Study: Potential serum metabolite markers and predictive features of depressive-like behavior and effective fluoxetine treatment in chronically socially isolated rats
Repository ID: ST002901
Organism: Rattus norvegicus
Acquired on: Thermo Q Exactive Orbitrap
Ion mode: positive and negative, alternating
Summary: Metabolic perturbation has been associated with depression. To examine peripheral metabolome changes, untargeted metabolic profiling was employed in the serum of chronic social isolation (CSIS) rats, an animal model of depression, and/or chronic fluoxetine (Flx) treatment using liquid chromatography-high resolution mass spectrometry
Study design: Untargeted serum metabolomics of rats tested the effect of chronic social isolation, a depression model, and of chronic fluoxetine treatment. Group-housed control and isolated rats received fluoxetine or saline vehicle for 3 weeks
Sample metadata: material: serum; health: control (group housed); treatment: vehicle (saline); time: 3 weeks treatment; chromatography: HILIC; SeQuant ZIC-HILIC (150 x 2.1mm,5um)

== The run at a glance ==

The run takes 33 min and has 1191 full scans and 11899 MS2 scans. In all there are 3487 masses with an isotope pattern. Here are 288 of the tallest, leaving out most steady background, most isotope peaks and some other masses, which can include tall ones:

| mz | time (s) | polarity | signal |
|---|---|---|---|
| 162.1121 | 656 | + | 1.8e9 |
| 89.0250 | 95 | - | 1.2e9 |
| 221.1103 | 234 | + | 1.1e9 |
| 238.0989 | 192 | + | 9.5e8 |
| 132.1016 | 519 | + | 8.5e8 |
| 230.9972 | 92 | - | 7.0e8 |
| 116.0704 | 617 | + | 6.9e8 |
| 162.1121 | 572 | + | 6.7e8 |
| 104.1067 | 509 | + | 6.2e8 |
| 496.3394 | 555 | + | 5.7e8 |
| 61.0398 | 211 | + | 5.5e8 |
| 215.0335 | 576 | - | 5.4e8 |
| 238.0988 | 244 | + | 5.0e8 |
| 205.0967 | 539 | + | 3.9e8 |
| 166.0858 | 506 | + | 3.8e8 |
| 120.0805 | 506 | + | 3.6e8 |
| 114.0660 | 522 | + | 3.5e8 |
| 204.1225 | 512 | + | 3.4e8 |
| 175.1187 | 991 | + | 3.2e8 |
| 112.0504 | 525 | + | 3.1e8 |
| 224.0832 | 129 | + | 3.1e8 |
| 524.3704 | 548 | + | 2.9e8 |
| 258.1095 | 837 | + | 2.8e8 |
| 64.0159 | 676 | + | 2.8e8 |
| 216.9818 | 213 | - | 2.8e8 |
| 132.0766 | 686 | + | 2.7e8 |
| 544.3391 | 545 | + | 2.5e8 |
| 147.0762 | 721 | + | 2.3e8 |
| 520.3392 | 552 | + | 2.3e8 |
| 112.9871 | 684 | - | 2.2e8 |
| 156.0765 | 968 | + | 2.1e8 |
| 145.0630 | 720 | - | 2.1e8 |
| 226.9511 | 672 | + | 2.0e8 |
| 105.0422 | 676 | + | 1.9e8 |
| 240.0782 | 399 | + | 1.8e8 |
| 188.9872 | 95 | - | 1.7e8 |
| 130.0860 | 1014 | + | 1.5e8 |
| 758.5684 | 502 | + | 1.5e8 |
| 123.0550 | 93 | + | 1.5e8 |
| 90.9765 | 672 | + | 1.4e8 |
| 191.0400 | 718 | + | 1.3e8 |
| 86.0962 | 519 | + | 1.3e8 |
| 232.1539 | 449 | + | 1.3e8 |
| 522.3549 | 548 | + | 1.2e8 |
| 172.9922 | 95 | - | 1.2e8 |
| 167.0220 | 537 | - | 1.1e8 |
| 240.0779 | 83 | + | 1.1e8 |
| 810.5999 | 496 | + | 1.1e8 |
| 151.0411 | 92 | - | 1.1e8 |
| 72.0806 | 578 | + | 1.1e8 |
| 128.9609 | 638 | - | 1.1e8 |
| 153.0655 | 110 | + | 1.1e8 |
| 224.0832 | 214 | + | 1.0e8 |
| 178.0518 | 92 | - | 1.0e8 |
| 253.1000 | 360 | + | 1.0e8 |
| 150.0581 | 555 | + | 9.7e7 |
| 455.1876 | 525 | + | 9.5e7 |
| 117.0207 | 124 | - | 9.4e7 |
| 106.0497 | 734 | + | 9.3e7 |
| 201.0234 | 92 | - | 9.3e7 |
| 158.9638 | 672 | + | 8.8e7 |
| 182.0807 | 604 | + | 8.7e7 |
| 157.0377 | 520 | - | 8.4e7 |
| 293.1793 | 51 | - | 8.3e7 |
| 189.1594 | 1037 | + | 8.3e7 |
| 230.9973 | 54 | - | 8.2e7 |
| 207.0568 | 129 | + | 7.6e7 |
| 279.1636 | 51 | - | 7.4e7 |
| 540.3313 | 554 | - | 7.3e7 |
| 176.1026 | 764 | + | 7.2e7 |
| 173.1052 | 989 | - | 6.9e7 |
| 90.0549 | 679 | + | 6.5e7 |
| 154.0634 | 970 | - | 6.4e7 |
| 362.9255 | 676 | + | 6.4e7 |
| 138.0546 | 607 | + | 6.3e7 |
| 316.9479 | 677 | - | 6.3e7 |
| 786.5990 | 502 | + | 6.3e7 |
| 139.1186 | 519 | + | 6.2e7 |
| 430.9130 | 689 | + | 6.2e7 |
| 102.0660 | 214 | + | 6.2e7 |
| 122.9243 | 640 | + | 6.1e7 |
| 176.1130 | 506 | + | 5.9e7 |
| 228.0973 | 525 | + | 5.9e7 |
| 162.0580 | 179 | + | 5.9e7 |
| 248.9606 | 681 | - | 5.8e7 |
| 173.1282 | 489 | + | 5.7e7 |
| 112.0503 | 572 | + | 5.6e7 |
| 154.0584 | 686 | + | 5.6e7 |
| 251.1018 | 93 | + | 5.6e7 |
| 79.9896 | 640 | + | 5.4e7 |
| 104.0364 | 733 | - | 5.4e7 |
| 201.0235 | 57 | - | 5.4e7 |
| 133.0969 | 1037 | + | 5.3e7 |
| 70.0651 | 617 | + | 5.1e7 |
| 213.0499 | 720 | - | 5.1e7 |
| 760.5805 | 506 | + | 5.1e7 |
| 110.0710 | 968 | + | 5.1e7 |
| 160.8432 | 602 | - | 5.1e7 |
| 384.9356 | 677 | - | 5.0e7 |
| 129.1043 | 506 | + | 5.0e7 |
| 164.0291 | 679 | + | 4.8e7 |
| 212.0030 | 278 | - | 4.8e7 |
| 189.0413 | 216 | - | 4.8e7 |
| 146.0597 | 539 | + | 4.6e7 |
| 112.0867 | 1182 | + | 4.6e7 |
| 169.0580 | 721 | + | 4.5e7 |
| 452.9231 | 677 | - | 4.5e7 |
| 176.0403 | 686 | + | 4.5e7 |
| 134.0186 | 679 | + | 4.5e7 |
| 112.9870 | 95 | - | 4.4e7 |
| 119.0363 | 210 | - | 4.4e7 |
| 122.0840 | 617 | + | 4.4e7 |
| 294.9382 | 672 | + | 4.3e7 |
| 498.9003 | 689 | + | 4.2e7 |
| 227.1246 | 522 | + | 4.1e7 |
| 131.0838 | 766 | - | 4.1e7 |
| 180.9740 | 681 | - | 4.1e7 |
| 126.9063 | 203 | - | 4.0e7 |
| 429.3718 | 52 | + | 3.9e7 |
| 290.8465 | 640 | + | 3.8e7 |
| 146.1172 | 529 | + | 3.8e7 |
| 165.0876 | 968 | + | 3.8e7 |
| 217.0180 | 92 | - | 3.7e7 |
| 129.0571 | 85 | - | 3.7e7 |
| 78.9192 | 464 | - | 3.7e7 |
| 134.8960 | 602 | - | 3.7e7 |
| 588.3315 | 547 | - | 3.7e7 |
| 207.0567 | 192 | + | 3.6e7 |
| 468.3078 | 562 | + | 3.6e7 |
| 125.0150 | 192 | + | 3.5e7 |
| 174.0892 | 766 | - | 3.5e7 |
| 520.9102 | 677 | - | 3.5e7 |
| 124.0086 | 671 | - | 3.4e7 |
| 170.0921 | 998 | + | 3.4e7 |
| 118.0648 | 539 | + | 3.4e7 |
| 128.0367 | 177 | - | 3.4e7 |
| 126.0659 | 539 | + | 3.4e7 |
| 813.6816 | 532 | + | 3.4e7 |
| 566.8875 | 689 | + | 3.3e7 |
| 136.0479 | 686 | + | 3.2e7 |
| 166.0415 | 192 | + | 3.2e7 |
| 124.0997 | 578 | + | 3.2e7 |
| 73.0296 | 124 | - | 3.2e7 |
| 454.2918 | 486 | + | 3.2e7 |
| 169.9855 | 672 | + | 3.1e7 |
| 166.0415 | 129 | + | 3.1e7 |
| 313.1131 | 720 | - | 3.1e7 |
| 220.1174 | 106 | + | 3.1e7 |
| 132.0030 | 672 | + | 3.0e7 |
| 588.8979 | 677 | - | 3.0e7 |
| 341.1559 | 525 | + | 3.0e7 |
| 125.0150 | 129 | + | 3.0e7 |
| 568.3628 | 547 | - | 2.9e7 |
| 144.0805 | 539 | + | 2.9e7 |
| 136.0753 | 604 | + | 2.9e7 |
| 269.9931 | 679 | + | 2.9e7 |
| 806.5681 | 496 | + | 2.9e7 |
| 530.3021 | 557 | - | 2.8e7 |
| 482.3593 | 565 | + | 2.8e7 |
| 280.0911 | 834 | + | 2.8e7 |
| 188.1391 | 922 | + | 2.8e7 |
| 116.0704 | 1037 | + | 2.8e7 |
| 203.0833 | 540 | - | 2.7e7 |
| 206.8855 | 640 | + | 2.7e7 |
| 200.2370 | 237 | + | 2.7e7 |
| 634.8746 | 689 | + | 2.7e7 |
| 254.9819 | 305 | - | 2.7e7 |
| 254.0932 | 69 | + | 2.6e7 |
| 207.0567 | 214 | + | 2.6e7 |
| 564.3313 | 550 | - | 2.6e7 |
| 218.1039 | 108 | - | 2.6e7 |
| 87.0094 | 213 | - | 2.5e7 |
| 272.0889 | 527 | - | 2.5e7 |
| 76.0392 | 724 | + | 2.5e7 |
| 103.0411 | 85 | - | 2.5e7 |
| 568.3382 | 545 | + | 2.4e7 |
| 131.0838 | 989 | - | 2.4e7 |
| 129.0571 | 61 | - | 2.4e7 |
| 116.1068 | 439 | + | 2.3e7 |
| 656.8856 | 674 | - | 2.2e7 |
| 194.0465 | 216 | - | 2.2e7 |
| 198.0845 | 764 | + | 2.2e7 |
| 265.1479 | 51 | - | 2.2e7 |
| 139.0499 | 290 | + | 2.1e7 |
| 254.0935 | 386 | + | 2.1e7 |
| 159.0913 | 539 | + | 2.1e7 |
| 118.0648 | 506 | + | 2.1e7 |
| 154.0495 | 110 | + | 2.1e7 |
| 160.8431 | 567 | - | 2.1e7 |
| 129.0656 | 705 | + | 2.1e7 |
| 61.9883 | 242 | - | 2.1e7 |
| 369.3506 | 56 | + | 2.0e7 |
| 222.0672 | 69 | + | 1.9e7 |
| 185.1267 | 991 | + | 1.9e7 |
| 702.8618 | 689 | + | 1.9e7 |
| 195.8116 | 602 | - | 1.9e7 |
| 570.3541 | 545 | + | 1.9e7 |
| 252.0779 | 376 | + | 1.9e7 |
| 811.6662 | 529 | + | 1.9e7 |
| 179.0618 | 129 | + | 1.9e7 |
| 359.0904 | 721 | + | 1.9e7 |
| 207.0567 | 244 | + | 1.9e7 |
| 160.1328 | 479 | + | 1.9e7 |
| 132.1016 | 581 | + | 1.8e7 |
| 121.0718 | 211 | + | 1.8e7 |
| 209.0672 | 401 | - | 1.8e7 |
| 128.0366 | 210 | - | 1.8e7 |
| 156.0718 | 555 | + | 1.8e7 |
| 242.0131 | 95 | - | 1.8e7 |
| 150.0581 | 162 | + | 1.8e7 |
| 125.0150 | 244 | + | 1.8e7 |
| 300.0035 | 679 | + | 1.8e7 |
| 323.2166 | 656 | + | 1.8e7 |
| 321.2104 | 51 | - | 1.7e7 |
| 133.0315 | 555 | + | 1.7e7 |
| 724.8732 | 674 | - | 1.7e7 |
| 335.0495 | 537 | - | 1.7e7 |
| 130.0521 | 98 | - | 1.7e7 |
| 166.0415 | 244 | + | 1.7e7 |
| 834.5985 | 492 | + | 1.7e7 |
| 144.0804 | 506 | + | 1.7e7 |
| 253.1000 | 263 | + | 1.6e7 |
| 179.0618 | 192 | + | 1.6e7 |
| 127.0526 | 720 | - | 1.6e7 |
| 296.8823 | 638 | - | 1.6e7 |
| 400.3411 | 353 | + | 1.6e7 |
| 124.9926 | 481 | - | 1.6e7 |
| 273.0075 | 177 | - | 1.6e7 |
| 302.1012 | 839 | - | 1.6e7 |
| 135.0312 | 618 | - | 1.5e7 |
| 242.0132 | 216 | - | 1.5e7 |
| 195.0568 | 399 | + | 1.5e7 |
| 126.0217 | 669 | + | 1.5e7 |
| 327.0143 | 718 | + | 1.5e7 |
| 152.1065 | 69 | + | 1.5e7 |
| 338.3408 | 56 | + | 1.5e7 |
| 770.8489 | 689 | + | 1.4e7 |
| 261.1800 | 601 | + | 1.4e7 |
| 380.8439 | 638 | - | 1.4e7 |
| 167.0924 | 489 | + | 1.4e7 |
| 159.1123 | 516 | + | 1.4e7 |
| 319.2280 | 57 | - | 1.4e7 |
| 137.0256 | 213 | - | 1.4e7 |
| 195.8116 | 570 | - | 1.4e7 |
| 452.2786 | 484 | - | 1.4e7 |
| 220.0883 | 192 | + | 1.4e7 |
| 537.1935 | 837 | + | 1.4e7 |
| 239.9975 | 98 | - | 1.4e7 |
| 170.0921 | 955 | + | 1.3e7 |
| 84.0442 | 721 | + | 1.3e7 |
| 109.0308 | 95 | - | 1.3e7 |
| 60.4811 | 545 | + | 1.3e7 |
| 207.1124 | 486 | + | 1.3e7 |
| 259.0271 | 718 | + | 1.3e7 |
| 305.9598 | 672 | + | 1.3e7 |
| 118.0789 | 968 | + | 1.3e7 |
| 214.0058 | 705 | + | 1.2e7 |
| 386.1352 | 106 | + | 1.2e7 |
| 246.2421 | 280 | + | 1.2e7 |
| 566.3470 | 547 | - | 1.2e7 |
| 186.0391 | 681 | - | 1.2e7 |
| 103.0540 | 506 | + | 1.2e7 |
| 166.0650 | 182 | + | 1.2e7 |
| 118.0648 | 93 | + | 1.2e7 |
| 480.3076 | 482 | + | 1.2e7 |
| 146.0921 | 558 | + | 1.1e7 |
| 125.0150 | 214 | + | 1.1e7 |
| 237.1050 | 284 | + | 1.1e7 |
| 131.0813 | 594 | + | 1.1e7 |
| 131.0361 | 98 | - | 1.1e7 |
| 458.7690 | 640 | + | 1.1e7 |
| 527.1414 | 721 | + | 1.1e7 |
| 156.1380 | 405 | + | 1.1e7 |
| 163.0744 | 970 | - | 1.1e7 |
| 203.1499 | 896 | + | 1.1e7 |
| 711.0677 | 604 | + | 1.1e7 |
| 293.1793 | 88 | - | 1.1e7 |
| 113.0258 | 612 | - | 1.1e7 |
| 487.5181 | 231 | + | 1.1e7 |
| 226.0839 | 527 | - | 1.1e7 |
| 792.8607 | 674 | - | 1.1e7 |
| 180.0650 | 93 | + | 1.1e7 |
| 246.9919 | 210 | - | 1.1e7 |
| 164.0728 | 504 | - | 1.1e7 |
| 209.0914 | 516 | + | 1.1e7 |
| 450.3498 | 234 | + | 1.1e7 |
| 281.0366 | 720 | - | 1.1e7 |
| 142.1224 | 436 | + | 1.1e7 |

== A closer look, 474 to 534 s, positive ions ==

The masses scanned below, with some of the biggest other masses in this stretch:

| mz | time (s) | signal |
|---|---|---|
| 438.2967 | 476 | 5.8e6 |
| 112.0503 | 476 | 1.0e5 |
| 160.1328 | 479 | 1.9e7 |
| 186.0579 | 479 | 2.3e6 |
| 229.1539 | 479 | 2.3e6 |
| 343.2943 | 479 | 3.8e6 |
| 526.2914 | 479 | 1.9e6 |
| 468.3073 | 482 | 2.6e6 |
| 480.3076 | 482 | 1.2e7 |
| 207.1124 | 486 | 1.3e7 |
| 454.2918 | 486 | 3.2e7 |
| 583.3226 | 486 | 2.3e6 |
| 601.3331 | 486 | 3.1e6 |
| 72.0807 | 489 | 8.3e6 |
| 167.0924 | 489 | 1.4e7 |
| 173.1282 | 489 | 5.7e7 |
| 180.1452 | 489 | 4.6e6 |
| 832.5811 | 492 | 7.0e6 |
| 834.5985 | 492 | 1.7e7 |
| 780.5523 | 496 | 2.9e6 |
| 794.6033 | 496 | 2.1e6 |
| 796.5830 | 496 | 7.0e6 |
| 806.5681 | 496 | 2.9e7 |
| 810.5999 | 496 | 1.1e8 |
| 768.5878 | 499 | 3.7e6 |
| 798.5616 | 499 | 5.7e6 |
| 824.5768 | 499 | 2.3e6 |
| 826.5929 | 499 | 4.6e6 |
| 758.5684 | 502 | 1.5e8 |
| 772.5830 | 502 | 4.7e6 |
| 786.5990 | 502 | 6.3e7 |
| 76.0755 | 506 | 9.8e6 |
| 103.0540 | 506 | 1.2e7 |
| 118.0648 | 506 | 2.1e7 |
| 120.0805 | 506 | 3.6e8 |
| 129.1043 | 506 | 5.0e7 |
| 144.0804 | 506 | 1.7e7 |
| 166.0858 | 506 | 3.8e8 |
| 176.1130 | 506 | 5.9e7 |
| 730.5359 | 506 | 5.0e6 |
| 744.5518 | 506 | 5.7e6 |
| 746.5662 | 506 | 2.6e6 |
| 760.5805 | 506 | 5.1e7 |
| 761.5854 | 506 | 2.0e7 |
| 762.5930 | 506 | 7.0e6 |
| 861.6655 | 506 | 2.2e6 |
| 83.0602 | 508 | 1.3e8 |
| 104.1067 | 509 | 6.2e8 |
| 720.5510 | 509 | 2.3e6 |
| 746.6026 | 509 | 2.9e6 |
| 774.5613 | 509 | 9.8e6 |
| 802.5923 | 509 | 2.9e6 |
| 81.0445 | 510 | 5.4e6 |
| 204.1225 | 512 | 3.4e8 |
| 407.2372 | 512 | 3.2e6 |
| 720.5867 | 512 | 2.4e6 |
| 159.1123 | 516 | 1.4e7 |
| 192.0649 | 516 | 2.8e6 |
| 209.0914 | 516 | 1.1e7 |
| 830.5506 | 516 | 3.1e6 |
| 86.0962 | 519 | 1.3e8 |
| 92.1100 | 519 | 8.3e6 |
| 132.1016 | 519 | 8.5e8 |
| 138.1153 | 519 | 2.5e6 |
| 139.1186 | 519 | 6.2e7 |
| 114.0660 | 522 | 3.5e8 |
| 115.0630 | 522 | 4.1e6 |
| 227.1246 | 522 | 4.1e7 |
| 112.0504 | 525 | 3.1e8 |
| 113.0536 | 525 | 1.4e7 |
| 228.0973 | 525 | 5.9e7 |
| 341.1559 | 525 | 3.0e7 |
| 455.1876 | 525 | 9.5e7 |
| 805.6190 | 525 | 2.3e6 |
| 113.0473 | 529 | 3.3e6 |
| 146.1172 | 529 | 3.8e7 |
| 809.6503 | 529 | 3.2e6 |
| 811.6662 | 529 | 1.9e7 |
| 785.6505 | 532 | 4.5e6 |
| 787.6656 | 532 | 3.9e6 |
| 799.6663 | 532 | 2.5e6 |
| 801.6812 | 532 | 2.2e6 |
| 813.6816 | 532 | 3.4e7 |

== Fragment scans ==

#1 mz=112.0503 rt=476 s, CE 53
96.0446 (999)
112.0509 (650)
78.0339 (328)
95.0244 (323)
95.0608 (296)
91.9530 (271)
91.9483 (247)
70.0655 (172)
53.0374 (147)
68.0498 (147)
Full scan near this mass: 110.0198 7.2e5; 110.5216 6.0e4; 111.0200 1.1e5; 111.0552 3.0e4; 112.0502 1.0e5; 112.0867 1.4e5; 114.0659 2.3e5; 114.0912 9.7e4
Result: Best ion formula, uncertain: C4H6N3O+. This spectrum alone may not be enough to confirm it. The spectrum may be mixed.

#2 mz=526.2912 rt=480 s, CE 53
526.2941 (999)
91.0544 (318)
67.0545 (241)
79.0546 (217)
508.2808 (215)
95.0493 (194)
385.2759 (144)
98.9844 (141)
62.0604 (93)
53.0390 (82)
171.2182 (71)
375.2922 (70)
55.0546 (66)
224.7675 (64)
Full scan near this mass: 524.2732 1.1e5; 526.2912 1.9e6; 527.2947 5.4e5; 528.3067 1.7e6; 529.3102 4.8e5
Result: Lipid: LPE 22:6 (C27H44NO7P, [M+H]+).
Assigned peaks:
53.0390 C4H5+
55.0546 C4H7+
62.0604 C2H8NO+
67.0545 C5H7+
79.0546 C6H7+
91.0544 C7H7+
95.0493 C6H7O+
98.9844 H4O4P+
385.2759 C25H37O3+
526.2941 precursor

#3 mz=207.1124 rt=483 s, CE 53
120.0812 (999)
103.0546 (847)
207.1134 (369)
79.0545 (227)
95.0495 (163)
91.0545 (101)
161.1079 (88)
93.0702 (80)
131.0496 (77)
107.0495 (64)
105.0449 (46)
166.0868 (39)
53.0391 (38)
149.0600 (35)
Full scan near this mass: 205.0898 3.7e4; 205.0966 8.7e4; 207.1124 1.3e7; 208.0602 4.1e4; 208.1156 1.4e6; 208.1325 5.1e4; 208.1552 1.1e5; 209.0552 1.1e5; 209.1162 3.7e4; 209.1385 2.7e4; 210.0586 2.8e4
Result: Ion C11H15N2O2+, likely [M+H]+ of C11H14N2O2; structure open. Confidence 1.00. Likely class: Carboxylic acids and derivatives.
Assigned peaks:
79.0545 C6H7+
91.0545 C7H7+
93.0702 C7H9+
95.0495 C6H7O+
103.0546 C8H7+
105.0449 C6H5N2+
107.0495 C7H7O+
120.0812 C8H10N+ loss of C3H5NO2
131.0496 C9H7O+ loss of C2H8N2O
161.1079 C10H13N2+ loss of CH2O2
207.1134 precursor
Candidates for C11H14N2O2 [M+H]+, with the chance of each:
CC(N)=NC(Cc1ccccc1)C(=O)O (in silico): 17%
other: 83%

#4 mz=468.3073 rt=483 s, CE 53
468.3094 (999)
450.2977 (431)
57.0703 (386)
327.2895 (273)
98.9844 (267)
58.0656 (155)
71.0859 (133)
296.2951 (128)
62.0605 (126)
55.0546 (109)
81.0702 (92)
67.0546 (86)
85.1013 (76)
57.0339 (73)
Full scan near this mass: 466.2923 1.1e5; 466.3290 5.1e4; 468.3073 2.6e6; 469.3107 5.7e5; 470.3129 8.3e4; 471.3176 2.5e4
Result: Lipid: LPE 17:0 (C22H46NO7P, [M+H]+).
Assigned peaks:
55.0546 C4H7+
57.0339 C3H5O+
57.0703 C4H9+
58.0656 C3H8N+
62.0605 C2H8NO+
67.0546 C5H7+
71.0859 C5H11+
81.0702 C6H9+
85.1013 C6H13+
98.9844 H4O4P+
296.2951 C19H38NO+
327.2895 C20H39O3+
450.2977 C22H45NO6P+ loss of H2O
468.3094 precursor

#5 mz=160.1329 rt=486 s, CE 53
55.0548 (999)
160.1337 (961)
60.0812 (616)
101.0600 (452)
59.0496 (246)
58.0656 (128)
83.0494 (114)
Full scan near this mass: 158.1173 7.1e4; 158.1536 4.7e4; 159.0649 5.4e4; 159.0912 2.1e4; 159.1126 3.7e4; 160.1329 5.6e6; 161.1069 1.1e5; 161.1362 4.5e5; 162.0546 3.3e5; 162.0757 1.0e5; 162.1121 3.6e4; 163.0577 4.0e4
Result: The ion is C8H18NO2+. Confidence 1.00.
Assigned peaks:
55.0548 C4H7+
58.0656 C3H8N+
59.0496 C3H7O+
60.0812 C3H10N+
83.0494 C5H7O+
101.0600 C5H9O2+ loss of C3H9N
160.1337 precursor

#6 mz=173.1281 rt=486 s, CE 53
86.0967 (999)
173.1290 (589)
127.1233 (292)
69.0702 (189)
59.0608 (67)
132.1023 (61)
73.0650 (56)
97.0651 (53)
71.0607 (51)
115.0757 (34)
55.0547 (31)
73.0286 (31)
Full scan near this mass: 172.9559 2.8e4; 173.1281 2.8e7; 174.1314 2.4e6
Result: Ion C8H17N2O2+, likely [M+H]+ of C8H16N2O2; structure open. Confidence 0.99. Likely class: Carboxylic acids and derivatives.
Assigned peaks:
59.0608 C2H7N2+
69.0702 C5H9+
71.0607 C3H7N2+
73.0650 C4H9O+
86.0967 C5H12N+ loss of C3H5NO2
97.0651 C6H9O+ loss of C2H8N2O
127.1233 C7H15N2+ loss of CH2O2
132.1023 C6H14NO2+ loss of C2H3N
173.1290 precursor
Candidates for C8H16N2O2 [M+H]+, with the chance of each:
CC(N)=NC(CC(C)C)C(=O)O (in silico): 13%
other: 87%

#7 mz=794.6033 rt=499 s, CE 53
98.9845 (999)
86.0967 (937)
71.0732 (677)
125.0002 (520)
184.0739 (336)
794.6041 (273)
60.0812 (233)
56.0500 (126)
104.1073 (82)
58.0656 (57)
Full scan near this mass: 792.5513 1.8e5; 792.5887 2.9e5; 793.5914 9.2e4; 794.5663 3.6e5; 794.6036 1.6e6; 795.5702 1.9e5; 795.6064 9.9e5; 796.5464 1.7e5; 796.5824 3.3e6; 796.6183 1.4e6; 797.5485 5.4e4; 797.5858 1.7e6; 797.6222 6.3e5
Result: Best ion formula, uncertain: C46H85NO7P+. Confidence 0.75.
Assigned peaks:
56.0500 C3H6N+
58.0656 C3H8N+
60.0812 C3H10N+
86.0967 C5H12N+
98.9845 H4O4P+
104.1073 C5H14NO+
125.0002 C2H6O4P+
184.0739 C5H15NO4P+
794.6041 precursor

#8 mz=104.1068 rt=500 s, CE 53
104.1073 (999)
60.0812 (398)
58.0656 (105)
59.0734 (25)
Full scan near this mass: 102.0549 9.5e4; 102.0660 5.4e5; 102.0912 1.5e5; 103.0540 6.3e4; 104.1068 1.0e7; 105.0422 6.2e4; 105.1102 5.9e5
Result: [M]+ of C5H14NO; a weak lead is Choline, C[N+](C)(C)CCO or something close to it. Confidence 0.62. Likely class: Organonitrogen compounds.
Assigned peaks:
58.0656 C3H8N+ loss of C2H6O
60.0812 C3H10N+ loss of C2H4O
104.1073 precursor
Candidates for C5H14NO [M]+, with the chance of each:
Choline, C[N+](C)(C)CCO: 47%
other: 53%

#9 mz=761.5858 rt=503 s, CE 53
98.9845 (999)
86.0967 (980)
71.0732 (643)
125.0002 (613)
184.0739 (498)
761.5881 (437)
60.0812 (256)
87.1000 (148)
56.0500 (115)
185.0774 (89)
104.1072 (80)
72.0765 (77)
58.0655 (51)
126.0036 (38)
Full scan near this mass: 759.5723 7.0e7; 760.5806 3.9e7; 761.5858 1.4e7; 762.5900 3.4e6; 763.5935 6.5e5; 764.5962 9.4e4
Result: Not annotated.

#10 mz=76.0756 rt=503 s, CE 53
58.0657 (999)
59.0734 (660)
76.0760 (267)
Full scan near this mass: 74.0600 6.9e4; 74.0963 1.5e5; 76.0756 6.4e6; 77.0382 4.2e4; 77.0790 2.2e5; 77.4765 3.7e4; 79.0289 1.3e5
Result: [M+H]+ of C3H9NO, probably Trimethylamine N-oxide, C[N+](C)(C)[O-]. Confidence 0.77. Likely class: Organonitrogen compounds.
Assigned peaks:
58.0657 C3H8N+ loss of H2O
76.0760 precursor
Candidates for C3H9NO [M+H]+, with the chance of each:
Trimethylamine N-oxide, C[N+](C)(C)[O-]: 77%
other: 23%

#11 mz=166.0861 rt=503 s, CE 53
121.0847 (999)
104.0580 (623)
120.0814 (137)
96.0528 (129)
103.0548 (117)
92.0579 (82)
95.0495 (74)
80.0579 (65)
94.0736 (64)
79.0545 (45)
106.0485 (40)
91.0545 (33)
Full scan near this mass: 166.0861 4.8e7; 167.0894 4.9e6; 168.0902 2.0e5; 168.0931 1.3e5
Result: The ion is C9H12NO2+. Much of the strong signal is not assigned to this ion.

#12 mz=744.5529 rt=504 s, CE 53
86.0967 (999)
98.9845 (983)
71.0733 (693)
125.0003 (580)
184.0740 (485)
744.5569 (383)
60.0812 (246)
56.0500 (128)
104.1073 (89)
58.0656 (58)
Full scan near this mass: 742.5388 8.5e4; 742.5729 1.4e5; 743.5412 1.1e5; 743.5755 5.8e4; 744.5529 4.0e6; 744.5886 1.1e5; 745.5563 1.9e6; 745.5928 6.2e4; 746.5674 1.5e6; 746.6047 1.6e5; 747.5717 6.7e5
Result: Best ion formula, uncertain: C41H79NO8P+.
Assigned peaks:
56.0500 C3H6N+
58.0656 C3H8N+
60.0812 C3H10N+
86.0967 C5H12N+
98.9845 H4O4P+
104.1073 C5H14NO+
125.0003 C2H6O4P+
184.0740 C5H15NO4P+
744.5569 precursor

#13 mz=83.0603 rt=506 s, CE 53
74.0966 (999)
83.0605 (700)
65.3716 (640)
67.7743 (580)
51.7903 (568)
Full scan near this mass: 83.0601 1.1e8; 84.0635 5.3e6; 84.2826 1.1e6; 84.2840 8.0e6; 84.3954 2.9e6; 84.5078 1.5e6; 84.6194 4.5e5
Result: The ion is C4H7N2+. A better scan would help confirm this. Much of the strong signal is not assigned to this ion.

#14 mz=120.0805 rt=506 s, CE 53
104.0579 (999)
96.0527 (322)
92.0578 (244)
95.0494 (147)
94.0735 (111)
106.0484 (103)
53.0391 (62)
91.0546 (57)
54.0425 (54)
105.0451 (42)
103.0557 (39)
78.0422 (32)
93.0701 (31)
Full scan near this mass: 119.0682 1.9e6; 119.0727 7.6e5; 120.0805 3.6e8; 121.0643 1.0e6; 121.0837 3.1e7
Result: The ion is C8H10N+. May be an in-source fragment. Much of the strong signal is not assigned to this ion.

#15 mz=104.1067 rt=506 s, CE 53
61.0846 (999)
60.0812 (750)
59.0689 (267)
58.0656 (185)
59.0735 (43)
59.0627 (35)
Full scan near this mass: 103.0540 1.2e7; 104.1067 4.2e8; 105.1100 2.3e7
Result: Best structure, with high confidence: Choline, C[N+](C)(C)CCO (C5H14NO, [M]+). Much of the strong signal is not assigned to this ion.

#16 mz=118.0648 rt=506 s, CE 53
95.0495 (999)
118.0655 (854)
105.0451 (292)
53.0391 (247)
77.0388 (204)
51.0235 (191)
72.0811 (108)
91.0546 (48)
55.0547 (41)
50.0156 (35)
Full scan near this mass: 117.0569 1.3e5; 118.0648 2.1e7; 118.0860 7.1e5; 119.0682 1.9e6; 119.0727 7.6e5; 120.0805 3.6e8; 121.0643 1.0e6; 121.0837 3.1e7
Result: The ion is C8H8N+.

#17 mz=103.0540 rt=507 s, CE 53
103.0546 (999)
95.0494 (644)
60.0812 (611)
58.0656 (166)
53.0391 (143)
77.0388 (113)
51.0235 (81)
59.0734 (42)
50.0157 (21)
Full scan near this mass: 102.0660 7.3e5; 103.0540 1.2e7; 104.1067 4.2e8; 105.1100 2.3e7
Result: Appears at about the same time as scan 11, which has this ion among its fragments, so it may be a piece formed before the scan. Going by this scan only: The ion is C8H7+. May be an in-source fragment. Much of the strong signal is not assigned to this ion.

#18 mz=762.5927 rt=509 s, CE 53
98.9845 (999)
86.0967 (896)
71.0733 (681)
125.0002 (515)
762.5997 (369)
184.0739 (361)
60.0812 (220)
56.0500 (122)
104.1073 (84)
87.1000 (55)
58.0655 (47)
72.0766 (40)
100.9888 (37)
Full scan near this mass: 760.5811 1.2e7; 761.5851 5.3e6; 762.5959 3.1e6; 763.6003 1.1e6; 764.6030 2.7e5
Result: No confident match or formula.

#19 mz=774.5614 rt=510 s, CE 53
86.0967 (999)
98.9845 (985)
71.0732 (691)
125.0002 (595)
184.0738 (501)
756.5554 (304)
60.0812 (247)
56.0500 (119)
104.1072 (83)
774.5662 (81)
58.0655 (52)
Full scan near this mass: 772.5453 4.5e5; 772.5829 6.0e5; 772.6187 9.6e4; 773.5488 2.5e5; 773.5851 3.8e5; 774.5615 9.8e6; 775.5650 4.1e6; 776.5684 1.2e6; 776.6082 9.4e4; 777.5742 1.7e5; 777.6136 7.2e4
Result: Tentatively the lipid PC 34:2;O (C42H80NO9P, [M+H]+). Confidence 0.57.
Assigned peaks:
56.0500 C3H6N+
58.0655 C3H8N+
60.0812 C3H10N+
86.0967 C5H12N+
98.9845 H4O4P+
104.1072 C5H14NO+
125.0002 C2H6O4P+
184.0738 C5H15NO4P+
756.5554 C42H79NO8P+ loss of H2O
774.5662 precursor

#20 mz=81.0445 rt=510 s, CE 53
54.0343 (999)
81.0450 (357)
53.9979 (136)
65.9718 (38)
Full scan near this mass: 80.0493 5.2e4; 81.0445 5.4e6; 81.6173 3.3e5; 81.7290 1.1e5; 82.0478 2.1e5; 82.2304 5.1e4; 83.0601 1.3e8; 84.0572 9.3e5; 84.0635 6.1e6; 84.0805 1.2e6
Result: Ion C4H5N2+, likely [M+H]+ of C4H4N2; structure open. Confidence 0.72.
Assigned peaks:
54.0343 C3H4N+ loss of HCN
81.0450 precursor
Candidates for C4H4N2 [M+H]+, with the chance of each:
Pyrimidine, c1cncnc1: 7%
Pyrazine, c1cnccn1: 6%
other: 87%

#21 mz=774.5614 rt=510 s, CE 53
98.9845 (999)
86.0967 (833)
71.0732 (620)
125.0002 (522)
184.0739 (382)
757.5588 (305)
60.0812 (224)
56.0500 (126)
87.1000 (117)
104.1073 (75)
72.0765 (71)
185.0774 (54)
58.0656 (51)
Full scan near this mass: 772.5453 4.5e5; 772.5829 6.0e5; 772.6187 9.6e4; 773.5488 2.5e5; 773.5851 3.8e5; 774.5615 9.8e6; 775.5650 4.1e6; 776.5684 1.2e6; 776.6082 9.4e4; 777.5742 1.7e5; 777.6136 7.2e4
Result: Tentatively the lipid PC 34:2;O (C42H80NO9P, [M+H]+). Confidence 0.57.
Assigned peaks:
56.0500 C3H6N+
58.0656 C3H8N+
60.0812 C3H10N+
86.0967 C5H12N+
98.9845 H4O4P+
104.1073 C5H14NO+
125.0002 C2H6O4P+
184.0739 C5H15NO4P+

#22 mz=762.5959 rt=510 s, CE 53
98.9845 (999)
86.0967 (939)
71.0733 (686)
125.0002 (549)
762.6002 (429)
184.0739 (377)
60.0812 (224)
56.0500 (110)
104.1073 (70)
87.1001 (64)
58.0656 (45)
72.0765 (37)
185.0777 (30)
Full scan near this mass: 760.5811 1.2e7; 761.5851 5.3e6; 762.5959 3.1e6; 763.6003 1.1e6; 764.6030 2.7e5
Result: Likely the lipid PC 34:0 (C42H84NO8P, [M+H]+). A better scan would help confirm this. Confidence 0.84.
Assigned peaks:
56.0500 C3H6N+
58.0656 C3H8N+
60.0812 C3H10N+
86.0967 C5H12N+
98.9845 H4O4P+
104.1073 C5H14NO+
125.0002 C2H6O4P+
184.0739 C5H15NO4P+
762.6002 precursor

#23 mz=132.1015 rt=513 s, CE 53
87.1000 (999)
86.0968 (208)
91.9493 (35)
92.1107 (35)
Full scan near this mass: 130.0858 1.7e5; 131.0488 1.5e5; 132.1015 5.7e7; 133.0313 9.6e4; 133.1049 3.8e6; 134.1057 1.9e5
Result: The ion is C6H14NO2+. Much of the strong signal is not assigned to this ion.

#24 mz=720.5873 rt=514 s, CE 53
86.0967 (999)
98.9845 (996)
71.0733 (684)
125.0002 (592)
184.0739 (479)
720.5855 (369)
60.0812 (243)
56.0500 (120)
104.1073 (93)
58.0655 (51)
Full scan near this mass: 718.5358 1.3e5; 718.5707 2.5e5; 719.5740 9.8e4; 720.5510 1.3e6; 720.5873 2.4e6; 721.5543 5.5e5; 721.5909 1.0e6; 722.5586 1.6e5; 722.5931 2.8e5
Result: Formula candidates: C40H83NO7P+, score 0.49.

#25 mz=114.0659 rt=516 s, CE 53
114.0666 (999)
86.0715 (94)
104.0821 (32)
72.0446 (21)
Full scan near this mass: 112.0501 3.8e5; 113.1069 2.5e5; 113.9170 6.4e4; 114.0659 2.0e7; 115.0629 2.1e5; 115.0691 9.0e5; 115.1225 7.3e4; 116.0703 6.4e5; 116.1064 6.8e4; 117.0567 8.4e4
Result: Likely Creatinine, CN1CC(=O)NC1=N or a close isomer (C4H7N3O, [M+H]+). Confidence 0.71.
Assigned peaks:
72.0446 C3H6NO+ loss of CH2N2
86.0715 C3H8N3+ loss of CO
114.0666 precursor
Candidates, with the chance of each:
Creatinine, CN1CC(=O)NC1=N as [M+H]+: 36%
Creatine, CN(CC(=O)O)C(=N)N as [M+H-H2O]+: 5%
other: 59%

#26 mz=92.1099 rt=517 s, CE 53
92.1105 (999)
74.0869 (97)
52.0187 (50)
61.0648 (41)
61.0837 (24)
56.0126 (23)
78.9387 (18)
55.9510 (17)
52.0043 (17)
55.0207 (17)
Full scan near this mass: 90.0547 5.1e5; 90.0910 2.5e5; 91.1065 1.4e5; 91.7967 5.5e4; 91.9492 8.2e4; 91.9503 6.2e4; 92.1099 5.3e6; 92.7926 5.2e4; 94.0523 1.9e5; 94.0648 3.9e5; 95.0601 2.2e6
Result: Unknown.

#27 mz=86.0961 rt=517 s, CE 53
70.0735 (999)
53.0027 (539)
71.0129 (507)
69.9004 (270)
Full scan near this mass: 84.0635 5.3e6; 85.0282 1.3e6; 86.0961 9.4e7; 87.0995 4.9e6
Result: Appears at about the same time as scan 23, which has this ion among its fragments, so it may be a piece broken off in the ion source. From this scan alone: Best ion formula, uncertain: C5H12N+. A better scan would help confirm this. Much of the strong signal is not assigned to this ion.

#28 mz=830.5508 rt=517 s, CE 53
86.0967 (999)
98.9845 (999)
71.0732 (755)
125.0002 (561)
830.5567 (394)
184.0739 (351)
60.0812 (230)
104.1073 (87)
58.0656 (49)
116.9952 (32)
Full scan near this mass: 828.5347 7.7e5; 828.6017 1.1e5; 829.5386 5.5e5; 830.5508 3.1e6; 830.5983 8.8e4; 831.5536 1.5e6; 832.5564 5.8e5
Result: Not annotated.

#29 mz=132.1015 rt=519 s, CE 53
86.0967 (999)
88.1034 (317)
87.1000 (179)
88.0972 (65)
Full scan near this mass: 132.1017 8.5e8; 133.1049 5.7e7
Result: [M+H]+ of C6H13NO2; a weak lead is Isoleucine, CCC(C)C(N)C(=O)O or something close to it. Confidence 0.58. Likely class: Carboxylic acids and derivatives.
Assigned peaks:
86.0967 C5H12N+ loss of CH2O2

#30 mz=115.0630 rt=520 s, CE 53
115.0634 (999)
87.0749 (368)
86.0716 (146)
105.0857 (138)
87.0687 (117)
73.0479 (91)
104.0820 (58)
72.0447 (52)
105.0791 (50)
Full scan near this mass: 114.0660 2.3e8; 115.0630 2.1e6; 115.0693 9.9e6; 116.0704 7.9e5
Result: Neutral losses: CO to 87.0687. The spectrum may be mixed.

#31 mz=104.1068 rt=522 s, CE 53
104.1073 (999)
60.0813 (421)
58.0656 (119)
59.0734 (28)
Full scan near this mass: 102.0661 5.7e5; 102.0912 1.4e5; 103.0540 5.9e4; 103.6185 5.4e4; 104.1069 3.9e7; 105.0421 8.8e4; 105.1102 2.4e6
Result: [M]+ of C5H14NO; a weak lead is Choline, C[N+](C)(C)CCO or something close to it. Confidence 0.62. Likely class: Organonitrogen compounds.
Assigned peaks:
58.0656 C3H8N+ loss of C2H6O
60.0813 C3H10N+ loss of C2H4O
104.1073 precursor
Candidates for C5H14NO [M]+, with the chance of each:
Choline, C[N+](C)(C)CCO: 47%
other: 53%

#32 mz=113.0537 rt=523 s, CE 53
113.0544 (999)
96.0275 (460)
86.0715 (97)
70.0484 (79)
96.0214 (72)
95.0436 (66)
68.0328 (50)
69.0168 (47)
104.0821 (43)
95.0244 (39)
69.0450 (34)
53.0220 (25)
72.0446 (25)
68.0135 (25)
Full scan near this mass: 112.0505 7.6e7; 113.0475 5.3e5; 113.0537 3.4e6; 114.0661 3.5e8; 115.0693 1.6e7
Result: The ion is C4H6N3O+. What was isolated is the M+1 isotope of that ion.

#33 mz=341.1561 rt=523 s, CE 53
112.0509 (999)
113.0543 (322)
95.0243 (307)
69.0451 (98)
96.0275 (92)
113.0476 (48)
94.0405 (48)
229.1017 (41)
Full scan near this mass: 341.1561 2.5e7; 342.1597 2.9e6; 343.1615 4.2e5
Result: Not annotated.

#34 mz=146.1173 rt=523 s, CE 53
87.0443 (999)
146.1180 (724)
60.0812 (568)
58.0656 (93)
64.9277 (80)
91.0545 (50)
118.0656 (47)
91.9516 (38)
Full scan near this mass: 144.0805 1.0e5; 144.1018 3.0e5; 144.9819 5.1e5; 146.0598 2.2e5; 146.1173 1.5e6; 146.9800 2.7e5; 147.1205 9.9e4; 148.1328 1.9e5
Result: [M]+ of C7H16NO2; best candidate, uncertain: Deoxycarnitine, C[N+](C)(C)CCCC(=O)O. Confidence 0.66.
Assigned peaks:
58.0656 C3H8N+ loss of C4H8O2
60.0812 C3H10N+ loss of C4H6O2
87.0443 C4H7O2+ loss of C3H9N
146.1180 precursor
Candidates for C7H16NO2 [M]+, with the chance of each:
Deoxycarnitine, C[N+](C)(C)CCCC(=O)O: 66%
Acetylcholine, CC(=O)OCC[N+](C)(C)C: 16%
other: 18%

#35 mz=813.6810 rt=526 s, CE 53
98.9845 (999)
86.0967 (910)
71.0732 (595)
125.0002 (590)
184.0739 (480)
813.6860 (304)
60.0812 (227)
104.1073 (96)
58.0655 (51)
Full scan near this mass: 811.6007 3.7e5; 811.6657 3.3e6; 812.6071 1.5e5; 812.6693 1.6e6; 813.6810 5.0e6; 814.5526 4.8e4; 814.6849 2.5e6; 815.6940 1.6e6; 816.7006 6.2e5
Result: [M+H]+ of SM 42:2;O2, C47H93N2O6P. A better scan would help confirm this. Confidence 0.93.
Assigned peaks:
58.0655 C3H8N+
60.0812 C3H10N+
86.0967 C5H12N+
98.9845 H4O4P+
104.1073 C5H14NO+
125.0002 C2H6O4P+
184.0739 C5H15NO4P+
813.6860 precursor

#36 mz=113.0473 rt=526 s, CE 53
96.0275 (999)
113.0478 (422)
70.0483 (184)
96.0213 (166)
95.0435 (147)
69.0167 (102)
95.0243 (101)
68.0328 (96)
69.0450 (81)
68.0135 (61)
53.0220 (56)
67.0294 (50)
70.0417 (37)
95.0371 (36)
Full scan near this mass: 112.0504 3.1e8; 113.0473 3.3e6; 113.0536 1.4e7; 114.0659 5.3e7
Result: Unassigned. The spectrum may be mixed.

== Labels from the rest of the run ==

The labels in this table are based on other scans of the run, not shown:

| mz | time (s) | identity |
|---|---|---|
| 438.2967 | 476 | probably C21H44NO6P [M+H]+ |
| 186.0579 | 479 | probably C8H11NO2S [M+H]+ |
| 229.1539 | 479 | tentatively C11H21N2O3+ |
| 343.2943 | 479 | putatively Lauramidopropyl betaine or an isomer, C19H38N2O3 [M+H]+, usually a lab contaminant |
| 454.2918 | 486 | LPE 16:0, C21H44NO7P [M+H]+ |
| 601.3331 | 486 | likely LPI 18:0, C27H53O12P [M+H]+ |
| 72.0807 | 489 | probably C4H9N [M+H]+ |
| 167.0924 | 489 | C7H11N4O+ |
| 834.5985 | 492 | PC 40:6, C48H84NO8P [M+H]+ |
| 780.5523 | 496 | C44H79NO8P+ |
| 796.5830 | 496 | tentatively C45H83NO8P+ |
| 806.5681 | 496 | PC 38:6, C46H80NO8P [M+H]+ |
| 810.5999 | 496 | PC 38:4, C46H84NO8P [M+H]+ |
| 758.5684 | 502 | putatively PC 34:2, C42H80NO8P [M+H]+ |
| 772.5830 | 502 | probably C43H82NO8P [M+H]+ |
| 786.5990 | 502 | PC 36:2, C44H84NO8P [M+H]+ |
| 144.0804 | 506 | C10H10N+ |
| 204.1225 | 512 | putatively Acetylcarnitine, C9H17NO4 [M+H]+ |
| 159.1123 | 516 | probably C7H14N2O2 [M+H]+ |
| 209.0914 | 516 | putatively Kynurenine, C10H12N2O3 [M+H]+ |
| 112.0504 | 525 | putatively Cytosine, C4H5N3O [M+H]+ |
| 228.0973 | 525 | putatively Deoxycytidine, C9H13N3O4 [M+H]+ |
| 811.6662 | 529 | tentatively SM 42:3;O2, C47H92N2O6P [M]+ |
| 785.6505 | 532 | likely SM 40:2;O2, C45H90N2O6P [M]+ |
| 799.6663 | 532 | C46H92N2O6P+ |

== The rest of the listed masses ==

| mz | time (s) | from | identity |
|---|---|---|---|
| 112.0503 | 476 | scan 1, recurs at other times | tentatively C4H6N3O+ (the spectrum may be mixed) (perhaps background, or a peak's tail) |
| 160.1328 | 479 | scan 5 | C8H18NO2+ |
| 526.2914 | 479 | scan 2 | LPE 22:6, C27H44NO7P [M+H]+ |
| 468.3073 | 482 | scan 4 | LPE 17:0, C22H46NO7P [M+H]+ |
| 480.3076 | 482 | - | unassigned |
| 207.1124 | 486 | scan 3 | probably C11H14N2O2 [M+H]+ |
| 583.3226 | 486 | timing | probably [M+H-H2O]+ of the molecule that gives 601.3331 (likely LPI 18:0) |
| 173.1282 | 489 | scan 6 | probably C8H16N2O2 [M+H]+ |
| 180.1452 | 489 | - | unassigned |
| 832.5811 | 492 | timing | probably [M+Na]+ of the molecule that gives 810.5999 (PC 38:4) |
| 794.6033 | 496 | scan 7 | tentatively C46H85NO7P+ |
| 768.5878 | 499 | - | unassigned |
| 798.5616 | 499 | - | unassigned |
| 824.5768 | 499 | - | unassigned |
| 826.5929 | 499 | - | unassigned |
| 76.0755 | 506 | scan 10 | likely Trimethylamine N-oxide, C3H9NO [M+H]+ |
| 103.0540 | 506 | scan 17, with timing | C8H7+, probably an in-source fragment of the molecule that gives 166.0858 (C9H12NO2+) |
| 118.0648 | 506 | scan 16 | probably C8H8N+ |
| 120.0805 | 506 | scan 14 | probably C8H10N+ (the spectrum may be mixed) |
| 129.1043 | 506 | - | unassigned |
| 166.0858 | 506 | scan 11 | probably C9H12NO2+ (the spectrum may be mixed) |
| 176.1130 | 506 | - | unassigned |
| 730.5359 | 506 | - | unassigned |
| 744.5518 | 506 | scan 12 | tentatively C41H79NO8P+ |
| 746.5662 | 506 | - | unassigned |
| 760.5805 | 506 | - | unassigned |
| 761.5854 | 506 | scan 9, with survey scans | probably an isotope peak of 760.5805 |
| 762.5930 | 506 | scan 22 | likely PC 34:0, C42H84NO8P [M+H]+ |
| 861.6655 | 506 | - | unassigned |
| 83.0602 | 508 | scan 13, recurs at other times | probably C4H7N2+ (the spectrum may be mixed) (perhaps background, or a peak's tail) |
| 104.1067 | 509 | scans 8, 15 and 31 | likely Choline, C5H14NO [M]+ (the spectrum may be mixed) |
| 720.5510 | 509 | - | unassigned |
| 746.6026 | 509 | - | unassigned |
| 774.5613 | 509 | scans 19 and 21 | tentatively PC 34:2;O, C42H80NO9P [M+H]+ |
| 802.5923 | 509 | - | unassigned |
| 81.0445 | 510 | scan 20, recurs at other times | probably C4H4N2 [M+H]+ (perhaps background, or a peak's tail) |
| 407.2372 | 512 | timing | probably [2M+H]+ of the molecule that gives 204.1225 (putatively Acetylcarnitine) |
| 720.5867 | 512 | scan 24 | unassigned |
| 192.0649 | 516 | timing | probably [M+H-NH3]+ of the molecule that gives 209.0914 (putatively Kynurenine) |
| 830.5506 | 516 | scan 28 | unassigned |
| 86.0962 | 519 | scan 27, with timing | C5H12N+, probably an in-source fragment of the molecule that gives 132.1016 (tentatively Isoleucine or an isomer) |
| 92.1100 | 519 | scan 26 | unassigned |
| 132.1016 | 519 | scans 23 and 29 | tentatively Isoleucine or an isomer, C6H13NO2 [M+H]+ |
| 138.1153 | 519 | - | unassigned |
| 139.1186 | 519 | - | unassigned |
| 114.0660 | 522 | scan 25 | likely Creatinine or an isomer, C4H7N3O [M+H]+ |
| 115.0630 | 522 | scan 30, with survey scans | probably an isotope peak of 114.0660 |
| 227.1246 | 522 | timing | probably [2M+H]+ of the molecule that gives 114.0660 (likely Creatinine or an isomer) |
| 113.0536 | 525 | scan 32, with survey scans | probably an isotope peak of 112.0504 |
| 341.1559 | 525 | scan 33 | unassigned |
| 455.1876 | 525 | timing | probably [2M+H]+ of the molecule that gives 228.0973 (putatively Deoxycytidine) |
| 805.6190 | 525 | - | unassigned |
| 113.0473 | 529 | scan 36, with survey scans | probably an isotope peak of 112.0504 |
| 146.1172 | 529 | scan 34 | tentatively Deoxycarnitine, C7H16NO2 [M]+ |
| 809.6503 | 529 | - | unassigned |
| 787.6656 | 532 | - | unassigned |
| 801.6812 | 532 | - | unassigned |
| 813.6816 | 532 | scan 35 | likely SM 42:2;O2, C47H93N2O6P [M+H]+ |

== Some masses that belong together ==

- At 486 s, 2 masses probably come from one molecule, likely LPI 18:0 (C27H53O12P): 601.3331 [M+H]+ and 583.3226 [M+H-H2O]+.
- At 496 s, 2 masses probably come from one molecule, PC 38:4 (C46H84NO8P): 810.5999 [M+H]+ and 832.5811 [M+Na]+.
- At 512 s, 2 masses probably come from one molecule, putatively Acetylcarnitine (C9H17NO4): 204.1225 [M+H]+ and 407.2372 [2M+H]+.
- At 516 s, 2 masses probably come from one molecule, putatively Kynurenine (C10H12N2O3): 209.0914 [M+H]+ and 192.0649 [M+H-NH3]+.
- At 519 s, 2 masses probably come from one molecule, tentatively Isoleucine or an isomer (C6H13NO2): 132.1016 [M+H]+ and 86.0962 fragment.
- At 522 s, 2 masses probably come from one molecule, likely Creatinine or an isomer (C4H7N3O): 114.0660 [M+H]+ and 227.1246 [2M+H]+.
- At 525 s, 2 masses probably come from one molecule, putatively Deoxycytidine (C9H13N3O4): 228.0973 [M+H]+ and 455.1876 [2M+H]+.